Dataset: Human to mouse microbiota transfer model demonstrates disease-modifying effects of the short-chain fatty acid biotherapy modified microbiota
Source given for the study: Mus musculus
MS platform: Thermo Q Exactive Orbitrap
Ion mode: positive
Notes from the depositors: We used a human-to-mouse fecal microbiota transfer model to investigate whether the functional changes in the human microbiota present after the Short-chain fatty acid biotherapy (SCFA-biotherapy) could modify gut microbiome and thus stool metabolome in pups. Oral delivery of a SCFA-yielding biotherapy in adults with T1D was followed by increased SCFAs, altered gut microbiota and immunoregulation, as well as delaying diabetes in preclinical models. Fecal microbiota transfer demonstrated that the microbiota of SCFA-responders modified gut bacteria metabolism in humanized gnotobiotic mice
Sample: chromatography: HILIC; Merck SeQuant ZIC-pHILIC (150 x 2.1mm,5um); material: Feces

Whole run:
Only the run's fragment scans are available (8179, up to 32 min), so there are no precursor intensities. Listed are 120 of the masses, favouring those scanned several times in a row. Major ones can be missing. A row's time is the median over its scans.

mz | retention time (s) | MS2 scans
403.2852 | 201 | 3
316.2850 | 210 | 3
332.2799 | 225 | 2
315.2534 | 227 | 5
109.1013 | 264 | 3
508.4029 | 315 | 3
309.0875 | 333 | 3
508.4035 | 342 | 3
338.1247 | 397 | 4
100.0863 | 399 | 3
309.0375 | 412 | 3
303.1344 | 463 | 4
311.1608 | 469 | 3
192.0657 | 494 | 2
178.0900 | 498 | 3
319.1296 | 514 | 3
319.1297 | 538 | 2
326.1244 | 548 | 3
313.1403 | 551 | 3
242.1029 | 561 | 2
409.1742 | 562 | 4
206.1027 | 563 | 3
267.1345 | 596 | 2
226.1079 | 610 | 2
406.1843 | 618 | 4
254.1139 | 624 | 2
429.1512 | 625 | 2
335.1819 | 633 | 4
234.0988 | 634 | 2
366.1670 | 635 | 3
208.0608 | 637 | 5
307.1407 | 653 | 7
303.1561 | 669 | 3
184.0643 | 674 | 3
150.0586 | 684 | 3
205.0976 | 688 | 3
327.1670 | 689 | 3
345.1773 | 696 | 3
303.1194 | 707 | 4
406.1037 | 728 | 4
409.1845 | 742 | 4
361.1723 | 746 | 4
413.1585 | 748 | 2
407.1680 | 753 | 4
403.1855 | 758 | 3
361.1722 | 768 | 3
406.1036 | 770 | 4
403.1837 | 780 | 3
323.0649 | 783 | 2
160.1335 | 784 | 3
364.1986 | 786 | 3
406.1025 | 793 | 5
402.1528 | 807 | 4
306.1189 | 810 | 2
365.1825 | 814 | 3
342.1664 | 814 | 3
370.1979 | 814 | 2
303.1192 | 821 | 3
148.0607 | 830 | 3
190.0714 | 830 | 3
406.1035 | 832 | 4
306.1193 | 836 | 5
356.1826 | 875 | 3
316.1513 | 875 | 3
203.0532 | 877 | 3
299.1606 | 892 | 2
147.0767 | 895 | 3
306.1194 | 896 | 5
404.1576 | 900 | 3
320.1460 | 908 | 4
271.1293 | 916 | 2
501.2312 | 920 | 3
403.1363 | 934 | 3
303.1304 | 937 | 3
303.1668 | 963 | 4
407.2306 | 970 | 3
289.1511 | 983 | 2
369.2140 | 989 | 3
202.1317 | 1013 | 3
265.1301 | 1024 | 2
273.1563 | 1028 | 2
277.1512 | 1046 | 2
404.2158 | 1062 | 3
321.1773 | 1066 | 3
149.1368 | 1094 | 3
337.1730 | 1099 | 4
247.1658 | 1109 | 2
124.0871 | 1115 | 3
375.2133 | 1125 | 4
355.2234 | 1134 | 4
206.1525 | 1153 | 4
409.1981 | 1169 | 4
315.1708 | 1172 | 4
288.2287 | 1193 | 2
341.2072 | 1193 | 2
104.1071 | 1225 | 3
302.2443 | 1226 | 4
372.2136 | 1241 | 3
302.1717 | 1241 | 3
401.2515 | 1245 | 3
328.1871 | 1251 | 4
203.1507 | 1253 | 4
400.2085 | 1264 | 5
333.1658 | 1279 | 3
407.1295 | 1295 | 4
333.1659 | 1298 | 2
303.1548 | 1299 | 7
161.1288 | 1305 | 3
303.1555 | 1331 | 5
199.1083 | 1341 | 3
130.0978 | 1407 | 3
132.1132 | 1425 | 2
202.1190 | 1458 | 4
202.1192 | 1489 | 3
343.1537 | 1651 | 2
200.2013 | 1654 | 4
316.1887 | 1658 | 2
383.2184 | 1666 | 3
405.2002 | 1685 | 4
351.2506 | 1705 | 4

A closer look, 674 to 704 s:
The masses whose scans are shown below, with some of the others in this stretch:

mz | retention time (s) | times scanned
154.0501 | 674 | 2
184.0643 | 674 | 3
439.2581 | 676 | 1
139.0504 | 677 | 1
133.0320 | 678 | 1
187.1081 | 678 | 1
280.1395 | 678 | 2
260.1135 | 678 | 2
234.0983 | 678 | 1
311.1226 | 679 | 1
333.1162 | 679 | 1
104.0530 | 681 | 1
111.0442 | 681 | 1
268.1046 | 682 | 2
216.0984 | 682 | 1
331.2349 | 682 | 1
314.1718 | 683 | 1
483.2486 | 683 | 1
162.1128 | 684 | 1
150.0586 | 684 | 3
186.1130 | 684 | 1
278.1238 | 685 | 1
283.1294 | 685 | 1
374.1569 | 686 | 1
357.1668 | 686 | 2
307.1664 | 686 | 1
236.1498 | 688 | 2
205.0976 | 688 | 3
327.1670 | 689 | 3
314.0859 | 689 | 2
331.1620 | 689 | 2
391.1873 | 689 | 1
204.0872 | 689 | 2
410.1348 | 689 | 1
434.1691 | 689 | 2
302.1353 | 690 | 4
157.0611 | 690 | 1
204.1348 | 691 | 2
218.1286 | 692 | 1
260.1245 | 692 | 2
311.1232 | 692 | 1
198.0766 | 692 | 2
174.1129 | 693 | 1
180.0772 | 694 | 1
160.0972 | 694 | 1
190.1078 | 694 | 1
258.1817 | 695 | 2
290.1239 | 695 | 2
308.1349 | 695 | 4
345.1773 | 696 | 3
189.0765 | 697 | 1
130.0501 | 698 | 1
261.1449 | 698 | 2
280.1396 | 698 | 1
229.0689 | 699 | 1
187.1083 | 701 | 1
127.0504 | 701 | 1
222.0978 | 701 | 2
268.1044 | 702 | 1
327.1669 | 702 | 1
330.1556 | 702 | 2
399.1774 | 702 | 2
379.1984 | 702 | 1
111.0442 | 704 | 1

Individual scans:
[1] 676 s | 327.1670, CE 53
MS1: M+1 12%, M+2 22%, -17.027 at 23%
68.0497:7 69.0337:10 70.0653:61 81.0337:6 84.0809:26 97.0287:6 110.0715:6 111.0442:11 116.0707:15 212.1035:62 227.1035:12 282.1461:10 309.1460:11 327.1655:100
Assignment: C14H23N4O5+; most likely C14H22N4O5 as [M+H]+. No structure assigned. (p = 0.91).
Fragment ions:
  68.0497 C4H6N+
  69.0337 C4H5O+
  70.0653 C4H8N+
  81.0337 C5H5O+
  84.0809 C5H10N+
  97.0287 C5H5O2+
  110.0715 C5H8N3+
  111.0442 C6H7O2+
  116.0707 C5H10NO2+
  212.1035 C9H14N3O3+
  227.1035 C10H15N2O4+
  282.1461 C13H20N3O4+ (loss of CH3NO)
  327.1655 C14H23N4O5+ (precursor)

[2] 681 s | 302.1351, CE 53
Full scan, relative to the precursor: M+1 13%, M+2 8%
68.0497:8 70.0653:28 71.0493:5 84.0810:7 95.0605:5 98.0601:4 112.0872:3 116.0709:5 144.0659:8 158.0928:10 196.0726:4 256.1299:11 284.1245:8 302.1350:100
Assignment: Composition C12H20N3O6+; not identified further. (p = 0.99).
Fragment ions:
  68.0497 C4H6N+
  70.0653 C4H8N+
  71.0493 C4H7O+
  84.0810 C5H10N+
  95.0605 C5H7N2+
  98.0601 C5H8NO+
  112.0872 C5H10N3+
  116.0709 C5H10NO2+
  144.0659 C6H10NO3+
  158.0928 C6H12N3O2+
  196.0726 C8H10N3O3+
  256.1299 C11H18N3O4+ (loss of CH2O2)
  284.1245 C12H18N3O5+ (loss of H2O)
  302.1350 C12H20N3O6+ (precursor)

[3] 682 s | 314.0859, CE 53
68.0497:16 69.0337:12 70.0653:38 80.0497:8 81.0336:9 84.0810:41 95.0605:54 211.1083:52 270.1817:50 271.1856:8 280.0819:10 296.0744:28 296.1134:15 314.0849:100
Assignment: Neutral losses: H2O to 296.0744. Fragments with one fitting formula: 95.0605 C5H7N2+, 84.0810 C5H10N+, 81.0336 C5H5O+, 80.0497 C5H6N+, 70.0653 C4H8N+, 69.0337 C4H5O+, 68.0497 C4H6N+. The spectrum may be mixed.

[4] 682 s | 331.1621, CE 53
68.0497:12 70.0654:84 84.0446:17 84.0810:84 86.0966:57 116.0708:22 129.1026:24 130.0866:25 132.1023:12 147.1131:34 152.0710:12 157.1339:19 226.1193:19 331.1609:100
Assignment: Best ion formula, uncertain: C13H23N4O6+. This spectrum alone may not be enough to confirm it. (p = 0.72) The spectrum may be mixed.
Fragment ions:
  68.0497 C4H6N+
  70.0654 C4H8N+
  84.0446 C4H6NO+
  84.0810 C5H10N+
  86.0966 C5H12N+
  116.0708 C5H10NO2+
  129.1026 C6H13N2O+
  130.0866 C6H12NO2+
  132.1023 C6H14NO2+
  147.1131 C6H15N2O2+
  152.0710 C8H10NO2+
  157.1339 C8H17N2O+
  226.1193 C10H16N3O3+
  331.1609 C13H23N4O6+ (precursor)

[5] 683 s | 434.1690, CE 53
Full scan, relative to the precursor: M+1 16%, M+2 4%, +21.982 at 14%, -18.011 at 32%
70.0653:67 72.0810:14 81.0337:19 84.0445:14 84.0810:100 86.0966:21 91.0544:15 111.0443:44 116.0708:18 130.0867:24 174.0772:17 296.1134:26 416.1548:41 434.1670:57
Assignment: Fragments with one fitting formula: 130.0867 C6H12NO2+, 116.0708 C5H10NO2+, 111.0443 C6H7O2+, 91.0544 C7H7+, 86.0966 C5H12N+, 84.0810 C5H10N+, 84.0445 C4H6NO+, 81.0337 C5H5O+, 72.0810 C4H10N+, 70.0653 C4H8N+.

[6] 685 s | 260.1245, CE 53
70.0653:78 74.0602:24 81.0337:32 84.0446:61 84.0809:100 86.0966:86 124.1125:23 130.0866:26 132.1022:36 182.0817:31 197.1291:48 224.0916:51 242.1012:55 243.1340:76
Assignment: Candidate ion formulas, none certain: C10H18N3O5+ 0.83. Top candidate: [M+H]+ of C10H17N3O5. If C10H18N3O5+: peaks explained: 182.0817 C9H12NO3+, 132.1022 C6H14NO2+, 130.0866 C6H12NO2+, 124.1125 C8H14N+, 86.0966 C5H12N+, 84.0809 C5H10N+, 84.0446 C4H6NO+, 81.0337 C5H5O+, 74.0602 C3H8NO+, 70.0653 C4H8N+. The spectrum may be mixed.

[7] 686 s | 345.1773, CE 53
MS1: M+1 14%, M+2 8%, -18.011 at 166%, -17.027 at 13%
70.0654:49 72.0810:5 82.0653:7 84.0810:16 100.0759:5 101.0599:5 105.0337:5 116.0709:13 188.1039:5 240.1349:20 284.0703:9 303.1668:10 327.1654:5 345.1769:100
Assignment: C14H25N4O6+; most likely C14H24N4O6 as [M+H]+. No structure assigned. (p = 0.77).
Fragment ions:
  70.0654 C4H8N+
  72.0810 C4H10N+
  82.0653 C5H8N+
  84.0810 C5H10N+
  100.0759 C5H10NO+
  101.0599 C5H9O2+
  105.0337 C7H5O+
  116.0709 C5H10NO2+
  188.1039 C7H14N3O3+
  240.1349 C11H18N3O3+
  303.1668 C12H23N4O5+ (loss of C2H2O)
  345.1769 C14H25N4O6+ (precursor)

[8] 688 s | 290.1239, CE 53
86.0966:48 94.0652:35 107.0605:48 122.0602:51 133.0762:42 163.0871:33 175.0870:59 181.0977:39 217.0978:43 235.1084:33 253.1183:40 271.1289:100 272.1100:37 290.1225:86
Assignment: Composition C12H20NO7+; not identified further. This ion alone may not settle the call. The spectrum may be mixed.

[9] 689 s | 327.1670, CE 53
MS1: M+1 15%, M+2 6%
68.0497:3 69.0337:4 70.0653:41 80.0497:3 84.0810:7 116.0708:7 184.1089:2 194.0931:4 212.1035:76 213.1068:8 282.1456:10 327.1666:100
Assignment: C14H23N4O5+; most likely C14H22N4O5 as [M+H]+. No structure assigned. (p = 0.94).
Fragment ions:
  68.0497 C4H6N+
  69.0337 C4H5O+
  70.0653 C4H8N+
  84.0810 C5H10N+
  116.0708 C5H10NO2+
  194.0931 C9H12N3O2+
  212.1035 C9H14N3O3+
  282.1456 C13H20N3O4+ (loss of CH3NO)
  327.1666 C14H23N4O5+ (precursor)

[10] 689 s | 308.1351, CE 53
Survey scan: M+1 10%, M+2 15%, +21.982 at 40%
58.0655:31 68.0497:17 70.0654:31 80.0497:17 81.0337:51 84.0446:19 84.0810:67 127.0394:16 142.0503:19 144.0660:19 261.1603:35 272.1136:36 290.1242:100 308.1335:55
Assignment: C12H22NO8+; most likely C12H21NO8 as [M+H]+. No structure assigned. (p = 0.75).
Fragment ions:
  58.0655 C3H8N+
  68.0497 C4H6N+
  70.0654 C4H8N+
  80.0497 C5H6N+
  81.0337 C5H5O+
  84.0446 C4H6NO+
  84.0810 C5H10N+
  127.0394 C6H7O3+
  142.0503 C6H8NO3+
  144.0660 C6H10NO3+
  272.1136 C12H18NO6+ (loss of 2 H2O)
  290.1242 C12H20NO7+ (loss of H2O)
  308.1335 C12H22NO8+ (precursor)

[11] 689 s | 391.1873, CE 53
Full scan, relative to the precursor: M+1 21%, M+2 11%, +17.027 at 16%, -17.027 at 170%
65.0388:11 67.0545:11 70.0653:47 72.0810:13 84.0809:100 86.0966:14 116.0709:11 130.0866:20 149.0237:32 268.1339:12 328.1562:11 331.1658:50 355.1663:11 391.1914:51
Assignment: Neutral losses: 2 H2O to 355.1663, C2H4O2 to 331.1658. Candidate ion formulas, none certain: C20H27N2O6+ 0.76. If C20H27N2O6+: fragments: 355.1663 C20H23N2O4+, 331.1658 C18H23N2O4+, 268.1339 C17H18NO2+, 149.0237 C8H5O3+, 130.0866 C6H12NO2+, 116.0709 C5H10NO2+, 86.0966 C5H12N+, 84.0809 C5H10N+, 72.0810 C4H10N+, 70.0653 C4H8N+, 67.0545 C5H7+, 65.0388 C5H5+.

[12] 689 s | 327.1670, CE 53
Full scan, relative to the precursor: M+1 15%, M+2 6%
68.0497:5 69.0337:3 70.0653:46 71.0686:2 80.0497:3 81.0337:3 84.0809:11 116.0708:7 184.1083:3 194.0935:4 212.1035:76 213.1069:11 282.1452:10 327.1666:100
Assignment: C14H23N4O5+; most likely C14H22N4O5 as [M+H]+. No structure assigned. (p = 0.94).
Fragment ions:
  68.0497 C4H6N+
  69.0337 C4H5O+
  70.0653 C4H8N+
  80.0497 C5H6N+
  84.0809 C5H10N+
  116.0708 C5H10NO2+
  194.0935 C9H12N3O2+
  212.1035 C9H14N3O3+
  282.1452 C13H20N3O4+ (loss of CH3NO)
  327.1666 C14H23N4O5+ (precursor)

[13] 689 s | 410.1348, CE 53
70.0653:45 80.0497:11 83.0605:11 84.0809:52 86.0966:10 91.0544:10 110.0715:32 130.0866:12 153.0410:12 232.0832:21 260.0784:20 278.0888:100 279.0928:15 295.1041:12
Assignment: Fragments with one fitting formula: 130.0866 C6H12NO2+, 110.0715 C5H8N3+, 91.0544 C7H7+, 86.0966 C5H12N+, 84.0809 C5H10N+, 83.0605 C4H7N2+, 80.0497 C5H6N+, 70.0653 C4H8N+. The spectrum may be mixed.

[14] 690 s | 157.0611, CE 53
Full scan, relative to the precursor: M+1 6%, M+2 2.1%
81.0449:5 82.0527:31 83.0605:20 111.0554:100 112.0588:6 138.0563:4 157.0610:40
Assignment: Likely O=C(O)C(O)Cc1c[nH]cn1 (C6H8N2O3, [M+H]+). (p = 0.80). Class: Azoles.
Candidates for C6H8N2O3 [M+H]+, with the chance of each:
  O=C(O)C(O)Cc1c[nH]cn1, p=0.80
  other, p=0.20
Fragment ions:
  81.0449 C4H5N2+ (*Cc1c[nH]cn1)
  83.0605 C4H7N2+ (*Cc1c[nH]cn1)
  111.0554 C5H7N2O+ (loss of CH2O2)
  157.0610 C6H9N2O3+ (precursor)

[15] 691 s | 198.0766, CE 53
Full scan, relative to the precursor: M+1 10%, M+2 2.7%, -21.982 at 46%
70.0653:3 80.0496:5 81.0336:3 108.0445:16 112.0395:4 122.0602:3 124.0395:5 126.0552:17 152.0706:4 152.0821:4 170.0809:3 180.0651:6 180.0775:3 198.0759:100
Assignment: Composition C9H12NO4+; not identified further. (p = 1.00).
Fragment ions:
  70.0653 C4H8N+
  80.0496 C5H6N+
  81.0336 C5H5O+
  108.0445 C6H6NO+ (loss of C3H6O3)
  112.0395 C5H6NO2+ (loss of C4H6O2)
  122.0602 C7H8NO+ (loss of C2H4O3)
  124.0395 C6H6NO2+ (loss of C3H6O2)
  126.0552 C6H8NO2+ (loss of C3H4O2)
  152.0706 C8H10NO2+ (loss of CH2O2)
  170.0809 C8H12NO3+ (loss of CO)
  180.0651 C9H10NO3+ (loss of H2O)
  198.0759 C9H12NO4+ (precursor)

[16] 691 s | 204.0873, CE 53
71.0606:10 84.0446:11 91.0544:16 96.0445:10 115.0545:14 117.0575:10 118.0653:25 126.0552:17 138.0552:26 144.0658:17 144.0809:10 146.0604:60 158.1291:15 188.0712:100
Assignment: Best ion formula, uncertain: C8H14NO5+. Much of the strong signal is not assigned to this ion. The spectrum may be mixed.

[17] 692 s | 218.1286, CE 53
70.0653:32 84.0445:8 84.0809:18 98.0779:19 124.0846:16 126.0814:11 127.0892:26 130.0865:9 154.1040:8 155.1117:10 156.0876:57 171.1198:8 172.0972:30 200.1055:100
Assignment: Fragments with one fitting formula: 84.0809 C5H10N+, 84.0445 C4H6NO+, 70.0653 C4H8N+. The spectrum may be mixed.

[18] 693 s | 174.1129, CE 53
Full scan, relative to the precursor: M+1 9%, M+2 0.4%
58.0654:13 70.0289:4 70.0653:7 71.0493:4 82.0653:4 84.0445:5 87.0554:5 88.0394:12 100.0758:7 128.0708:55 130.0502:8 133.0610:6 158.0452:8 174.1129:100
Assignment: Best ion formula, uncertain: C8H16NO3+. (p = 0.68).
Fragment ions:
  58.0654 C3H8N+
  70.0289 C3H4NO+
  70.0653 C4H8N+
  71.0493 C4H7O+
  82.0653 C5H8N+ (loss of C3H8O3)
  84.0445 C4H6NO+ (loss of C4H10O2)
  88.0394 C3H6NO2+ (loss of C5H10O)
  100.0758 C5H10NO+ (loss of C3H6O2)
  128.0708 C6H10NO2+ (loss of C2H6O)
  130.0502 C5H8NO3+ (loss of C3H8)
  174.1129 C8H16NO3+ (precursor)

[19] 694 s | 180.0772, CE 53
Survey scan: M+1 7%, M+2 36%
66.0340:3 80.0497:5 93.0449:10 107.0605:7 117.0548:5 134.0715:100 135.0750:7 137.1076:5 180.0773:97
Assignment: C8H10N3O2+; most likely C8H9N3O2 as [M+H]+. No structure assigned. (p = 0.86).
Fragment ions:
  80.0497 C5H6N+
  93.0449 C5H5N2+ (loss of C3H5NO2)
  107.0605 C6H7N2+ (loss of C2H3NO2)
  134.0715 C7H8N3+ (loss of CH2O2)
  180.0773 C8H10N3O2+ (precursor)

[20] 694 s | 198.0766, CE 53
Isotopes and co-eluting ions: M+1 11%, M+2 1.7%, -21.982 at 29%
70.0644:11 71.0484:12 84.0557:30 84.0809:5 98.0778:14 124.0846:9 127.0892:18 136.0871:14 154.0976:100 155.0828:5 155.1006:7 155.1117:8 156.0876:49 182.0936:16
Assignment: Composition C9H12NO4+; not identified further. This scan alone may not settle the call. Much of the strong signal is not assigned to this ion.

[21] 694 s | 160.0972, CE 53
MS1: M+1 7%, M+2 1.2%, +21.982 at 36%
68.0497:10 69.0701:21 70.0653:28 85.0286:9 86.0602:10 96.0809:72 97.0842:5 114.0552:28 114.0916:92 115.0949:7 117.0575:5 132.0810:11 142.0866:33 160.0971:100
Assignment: C7H14NO3+; most likely C7H13NO3 as [M+H]+. No structure assigned. (p = 0.87).
Fragment ions:
  68.0497 C4H6N+ (loss of C3H8O3)
  69.0701 C5H9+ (loss of C2H5NO3)
  70.0653 C4H8N+ (loss of C3H6O3)
  85.0286 C4H5O2+ (loss of C3H9NO)
  86.0602 C4H8NO+ (loss of C3H6O2)
  96.0809 C6H10N+ (loss of CH2O2 + H2O)
  114.0552 C5H8NO2+ (loss of C2H6O)
  114.0916 C6H12NO+ (loss of CH2O2)
  142.0866 C7H12NO2+ (loss of H2O)
  160.0971 C7H14NO3+ (precursor)

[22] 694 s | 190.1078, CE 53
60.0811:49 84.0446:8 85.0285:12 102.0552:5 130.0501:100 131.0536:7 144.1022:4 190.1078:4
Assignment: Composition C8H16NO4+; not identified further. (p = 1.00).
Fragment ions:
  60.0811 C3H10N+
  84.0446 C4H6NO+
  85.0285 C4H5O2+
  102.0552 C4H8NO2+ (loss of C4H8O2)
  130.0501 C5H8NO3+ (loss of C3H8O)
  190.1078 C8H16NO4+ (precursor)

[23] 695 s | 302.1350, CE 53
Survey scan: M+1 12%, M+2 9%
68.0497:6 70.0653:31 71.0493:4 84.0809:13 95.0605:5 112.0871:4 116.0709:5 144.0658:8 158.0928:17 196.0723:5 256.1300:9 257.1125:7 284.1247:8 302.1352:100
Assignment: C12H20N3O6+; most likely C12H19N3O6 as [M+H]+. No structure assigned. (p = 0.77).
Fragment ions:
  68.0497 C4H6N+
  70.0653 C4H8N+
  71.0493 C4H7O+
  84.0809 C5H10N+
  95.0605 C5H7N2+
  112.0871 C5H10N3+
  116.0709 C5H10NO2+
  144.0658 C6H10NO3+
  158.0928 C6H12N3O2+
  196.0723 C8H10N3O3+
  256.1300 C11H18N3O4+ (loss of CH2O2)
  284.1247 C12H18N3O5+ (loss of H2O)
  302.1352 C12H20N3O6+ (precursor)

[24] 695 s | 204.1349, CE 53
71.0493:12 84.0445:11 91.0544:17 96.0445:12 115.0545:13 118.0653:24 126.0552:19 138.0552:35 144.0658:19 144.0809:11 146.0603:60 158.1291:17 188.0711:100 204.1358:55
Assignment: Best ion formula, uncertain: C8H18N3O3+. This spectrum alone may not be enough to confirm it. Much of the strong signal is not assigned to this ion. The spectrum may be mixed.

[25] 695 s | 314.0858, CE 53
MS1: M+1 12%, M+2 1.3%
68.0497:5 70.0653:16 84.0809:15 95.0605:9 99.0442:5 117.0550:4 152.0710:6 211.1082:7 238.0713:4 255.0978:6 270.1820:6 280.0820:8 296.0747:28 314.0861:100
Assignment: Neutral losses: H2O to 296.0747. Fragments with one fitting formula: 152.0710 C8H10NO2+, 117.0550 C5H9O3+, 99.0442 C5H7O2+, 95.0605 C5H7N2+, 84.0809 C5H10N+, 70.0653 C4H8N+, 68.0497 C4H6N+. Candidate ion formulas, none certain: C11H17NNaO8+ 0.44.

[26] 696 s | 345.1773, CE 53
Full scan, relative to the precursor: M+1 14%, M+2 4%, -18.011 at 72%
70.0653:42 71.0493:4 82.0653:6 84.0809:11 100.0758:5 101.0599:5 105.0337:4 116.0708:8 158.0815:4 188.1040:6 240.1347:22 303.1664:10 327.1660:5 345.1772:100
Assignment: C14H25N4O6+; most likely C14H24N4O6 as [M+H]+. No structure assigned. (p = 0.77).
Fragment ions:
  70.0653 C4H8N+
  71.0493 C4H7O+
  82.0653 C5H8N+
  84.0809 C5H10N+
  100.0758 C5H10NO+
  101.0599 C5H9O2+
  105.0337 C7H5O+
  116.0708 C5H10NO2+
  158.0815 C7H12NO3+
  188.1040 C7H14N3O3+
  240.1347 C11H18N3O3+
  303.1664 C12H23N4O5+ (loss of C2H2O)
  327.1660 C14H23N4O5+ (loss of H2O)
  345.1772 C14H25N4O6+ (precursor)

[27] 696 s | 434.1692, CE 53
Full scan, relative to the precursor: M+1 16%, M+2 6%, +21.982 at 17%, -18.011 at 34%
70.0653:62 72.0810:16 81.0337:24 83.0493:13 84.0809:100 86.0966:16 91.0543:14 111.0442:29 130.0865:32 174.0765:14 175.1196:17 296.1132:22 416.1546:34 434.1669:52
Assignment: Fragments with one fitting formula: 174.0765 C7H12NO4+, 130.0865 C6H12NO2+, 111.0442 C6H7O2+, 91.0543 C7H7+, 86.0966 C5H12N+, 84.0809 C5H10N+, 83.0493 C5H7O+, 81.0337 C5H5O+, 72.0810 C4H10N+, 70.0653 C4H8N+.

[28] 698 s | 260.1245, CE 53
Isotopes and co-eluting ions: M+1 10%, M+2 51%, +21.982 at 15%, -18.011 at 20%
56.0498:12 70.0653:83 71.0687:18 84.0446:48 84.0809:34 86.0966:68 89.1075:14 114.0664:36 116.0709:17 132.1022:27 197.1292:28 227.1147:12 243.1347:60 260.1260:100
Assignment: Best ion formula, uncertain: C10H18N3O5+. (p = 0.63).
Fragment ions:
  56.0498 C3H6N+
  70.0653 C4H8N+
  84.0446 C4H6NO+
  84.0809 C5H10N+
  86.0966 C5H12N+
  89.1075 C4H13N2+
  114.0664 C4H8N3O+
  116.0709 C5H10NO2+
  132.1022 C6H14NO2+
  260.1260 C10H18N3O5+ (precursor)

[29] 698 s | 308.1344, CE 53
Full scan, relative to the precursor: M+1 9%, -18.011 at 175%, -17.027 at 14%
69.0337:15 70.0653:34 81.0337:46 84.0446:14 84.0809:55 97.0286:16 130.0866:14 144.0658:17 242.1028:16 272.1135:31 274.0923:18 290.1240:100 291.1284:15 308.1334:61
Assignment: C12H22NO8+; most likely C12H21NO8 as [M+H]+. No structure assigned. (p = 0.76).
Fragment ions:
  69.0337 C4H5O+
  70.0653 C4H8N+
  81.0337 C5H5O+
  84.0446 C4H6NO+
  84.0809 C5H10N+
  97.0286 C5H5O2+
  130.0866 C6H12NO2+
  144.0658 C6H10NO3+
  242.1028 C11H16NO5+
  272.1135 C12H18NO6+ (loss of 2 H2O)
  274.0923 C11H16NO7+
  290.1240 C12H20NO7+ (loss of H2O)
  308.1334 C12H22NO8+ (precursor)

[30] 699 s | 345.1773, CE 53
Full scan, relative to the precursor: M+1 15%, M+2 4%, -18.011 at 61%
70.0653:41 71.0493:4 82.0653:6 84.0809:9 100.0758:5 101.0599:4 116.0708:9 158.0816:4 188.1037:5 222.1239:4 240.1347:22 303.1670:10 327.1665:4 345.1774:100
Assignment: C14H25N4O6+; most likely C14H24N4O6 as [M+H]+. No structure assigned. (p = 0.78).
Fragment ions:
  70.0653 C4H8N+
  71.0493 C4H7O+
  82.0653 C5H8N+
  84.0809 C5H10N+
  100.0758 C5H10NO+
  101.0599 C5H9O2+
  116.0708 C5H10NO2+
  158.0816 C7H12NO3+
  188.1037 C7H14N3O3+
  222.1239 C11H16N3O2+
  240.1347 C11H18N3O3+
  303.1670 C12H23N4O5+ (loss of C2H2O)
  327.1665 C14H23N4O5+ (loss of H2O)
  345.1774 C14H25N4O6+ (precursor)

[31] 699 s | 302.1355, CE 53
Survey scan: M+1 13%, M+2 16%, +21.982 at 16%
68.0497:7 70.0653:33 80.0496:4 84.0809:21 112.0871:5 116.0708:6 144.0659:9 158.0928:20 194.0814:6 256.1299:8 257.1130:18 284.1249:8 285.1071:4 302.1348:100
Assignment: C12H20N3O6+; most likely C12H19N3O6 as [M+H]+. No structure assigned. (p = 0.77).
Fragment ions:
  68.0497 C4H6N+
  70.0653 C4H8N+
  80.0496 C5H6N+
  84.0809 C5H10N+
  112.0871 C5H10N3+
  116.0708 C5H10NO2+
  144.0659 C6H10NO3+
  158.0928 C6H12N3O2+
  194.0814 C10H12NO3+
  256.1299 C11H18N3O4+ (loss of CH2O2)
  257.1130 C11H17N2O5+ (loss of CH3NO)
  284.1249 C12H18N3O5+ (loss of H2O)
  302.1348 C12H20N3O6+ (precursor)

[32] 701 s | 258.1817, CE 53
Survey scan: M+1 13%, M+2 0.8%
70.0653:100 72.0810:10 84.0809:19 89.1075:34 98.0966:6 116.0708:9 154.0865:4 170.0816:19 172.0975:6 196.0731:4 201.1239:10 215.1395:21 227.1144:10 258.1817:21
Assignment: Best ion formula, uncertain: C12H24N3O3+. (p = 0.51).
Fragment ions:
  70.0653 C4H8N+
  72.0810 C4H10N+
  84.0809 C5H10N+
  89.1075 C4H13N2+
  98.0966 C6H12N+
  116.0708 C5H10NO2+
  170.0816 C8H12NO3+ (loss of C4H12N2)
  172.0975 C8H14NO3+ (loss of C4H10N2)
  201.1239 C9H17N2O3+ (loss of C3H7N)
  215.1395 C10H19N2O3+ (loss of C2H5N)
  258.1817 C12H24N3O3+ (precursor)

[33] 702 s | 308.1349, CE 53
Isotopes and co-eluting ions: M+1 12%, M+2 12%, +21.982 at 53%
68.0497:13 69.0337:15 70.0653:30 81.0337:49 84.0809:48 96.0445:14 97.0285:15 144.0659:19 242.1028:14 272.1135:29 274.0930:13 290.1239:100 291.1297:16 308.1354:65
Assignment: C12H22NO8+; most likely C12H21NO8 as [M+H]+. No structure assigned. (p = 0.77).
Fragment ions:
  68.0497 C4H6N+
  69.0337 C4H5O+
  70.0653 C4H8N+
  81.0337 C5H5O+
  84.0809 C5H10N+
  96.0445 C5H6NO+
  97.0285 C5H5O2+
  144.0659 C6H10NO3+
  242.1028 C11H16NO5+
  272.1135 C12H18NO6+ (loss of 2 H2O)
  274.0930 C11H16NO7+
  290.1239 C12H20NO7+ (loss of H2O)
  308.1354 C12H22NO8+ (precursor)

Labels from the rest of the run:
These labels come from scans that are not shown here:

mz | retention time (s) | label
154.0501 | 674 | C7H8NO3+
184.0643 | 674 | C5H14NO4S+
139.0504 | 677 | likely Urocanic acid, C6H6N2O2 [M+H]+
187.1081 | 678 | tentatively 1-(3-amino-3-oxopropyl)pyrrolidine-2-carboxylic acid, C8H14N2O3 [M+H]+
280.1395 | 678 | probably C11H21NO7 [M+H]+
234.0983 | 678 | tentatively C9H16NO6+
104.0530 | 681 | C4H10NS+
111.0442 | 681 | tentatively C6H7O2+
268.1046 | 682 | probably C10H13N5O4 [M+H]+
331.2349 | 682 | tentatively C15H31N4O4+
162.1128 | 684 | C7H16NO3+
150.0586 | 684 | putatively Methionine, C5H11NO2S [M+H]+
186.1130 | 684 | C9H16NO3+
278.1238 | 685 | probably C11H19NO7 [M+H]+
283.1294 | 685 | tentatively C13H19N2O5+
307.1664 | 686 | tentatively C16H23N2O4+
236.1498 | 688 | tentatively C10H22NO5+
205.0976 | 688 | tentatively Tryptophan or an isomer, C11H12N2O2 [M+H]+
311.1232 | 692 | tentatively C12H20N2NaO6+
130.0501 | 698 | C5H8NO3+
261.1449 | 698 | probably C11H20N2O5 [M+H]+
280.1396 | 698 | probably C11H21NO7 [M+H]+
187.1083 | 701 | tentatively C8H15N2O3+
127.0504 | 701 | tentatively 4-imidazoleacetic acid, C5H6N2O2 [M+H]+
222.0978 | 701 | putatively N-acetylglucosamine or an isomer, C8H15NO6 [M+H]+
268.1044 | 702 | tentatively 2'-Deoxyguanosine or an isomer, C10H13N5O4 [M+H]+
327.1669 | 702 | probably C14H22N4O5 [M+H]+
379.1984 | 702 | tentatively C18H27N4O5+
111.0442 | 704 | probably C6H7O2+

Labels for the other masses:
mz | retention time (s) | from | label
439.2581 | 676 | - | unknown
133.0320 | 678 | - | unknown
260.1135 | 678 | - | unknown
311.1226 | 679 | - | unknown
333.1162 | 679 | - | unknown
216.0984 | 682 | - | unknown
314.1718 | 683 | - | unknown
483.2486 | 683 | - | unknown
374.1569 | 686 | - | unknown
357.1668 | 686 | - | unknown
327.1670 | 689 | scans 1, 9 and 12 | probably C14H22N4O5 [M+H]+
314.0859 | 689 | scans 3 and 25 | unknown
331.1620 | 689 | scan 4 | tentatively C13H23N4O6+ (the spectrum may be mixed)
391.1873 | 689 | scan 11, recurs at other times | unknown (perhaps background, or a peak's tail)
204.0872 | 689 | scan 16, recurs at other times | tentatively C8H14NO5+ (the spectrum may be mixed) (perhaps background, or a peak's tail)
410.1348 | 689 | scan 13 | unknown
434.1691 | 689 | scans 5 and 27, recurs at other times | unknown (perhaps background, or a peak's tail)
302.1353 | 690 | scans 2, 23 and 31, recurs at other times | probably C12H19N3O6 [M+H]+ (perhaps background, or a peak's tail)
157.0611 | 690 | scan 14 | likely O=C(O)C(O)Cc1c[nH]cn1, C6H8N2O3 [M+H]+
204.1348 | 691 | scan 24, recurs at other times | tentatively C8H18N3O3+ (the spectrum may be mixed) (perhaps background, or a peak's tail)
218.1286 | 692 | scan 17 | unknown
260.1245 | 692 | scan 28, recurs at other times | tentatively C10H18N3O5+ (perhaps background, or a peak's tail)
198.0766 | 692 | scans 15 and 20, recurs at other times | C9H12NO4+ (perhaps background, or a peak's tail)
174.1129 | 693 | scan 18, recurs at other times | tentatively C8H16NO3+ (perhaps background, or a peak's tail)
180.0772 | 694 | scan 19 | probably C8H9N3O2 [M+H]+
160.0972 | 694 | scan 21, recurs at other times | probably C7H13NO3 [M+H]+ (perhaps background, or a peak's tail)
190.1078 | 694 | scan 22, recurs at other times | C8H16NO4+ (perhaps background, or a peak's tail)
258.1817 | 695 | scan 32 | tentatively C12H24N3O3+
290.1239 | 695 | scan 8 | probably C12H20NO7+ (the spectrum may be mixed)
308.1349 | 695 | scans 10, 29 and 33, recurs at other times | probably C12H21NO8 [M+H]+ (perhaps background, or a peak's tail)
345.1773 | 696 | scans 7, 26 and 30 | probably C14H24N4O6 [M+H]+
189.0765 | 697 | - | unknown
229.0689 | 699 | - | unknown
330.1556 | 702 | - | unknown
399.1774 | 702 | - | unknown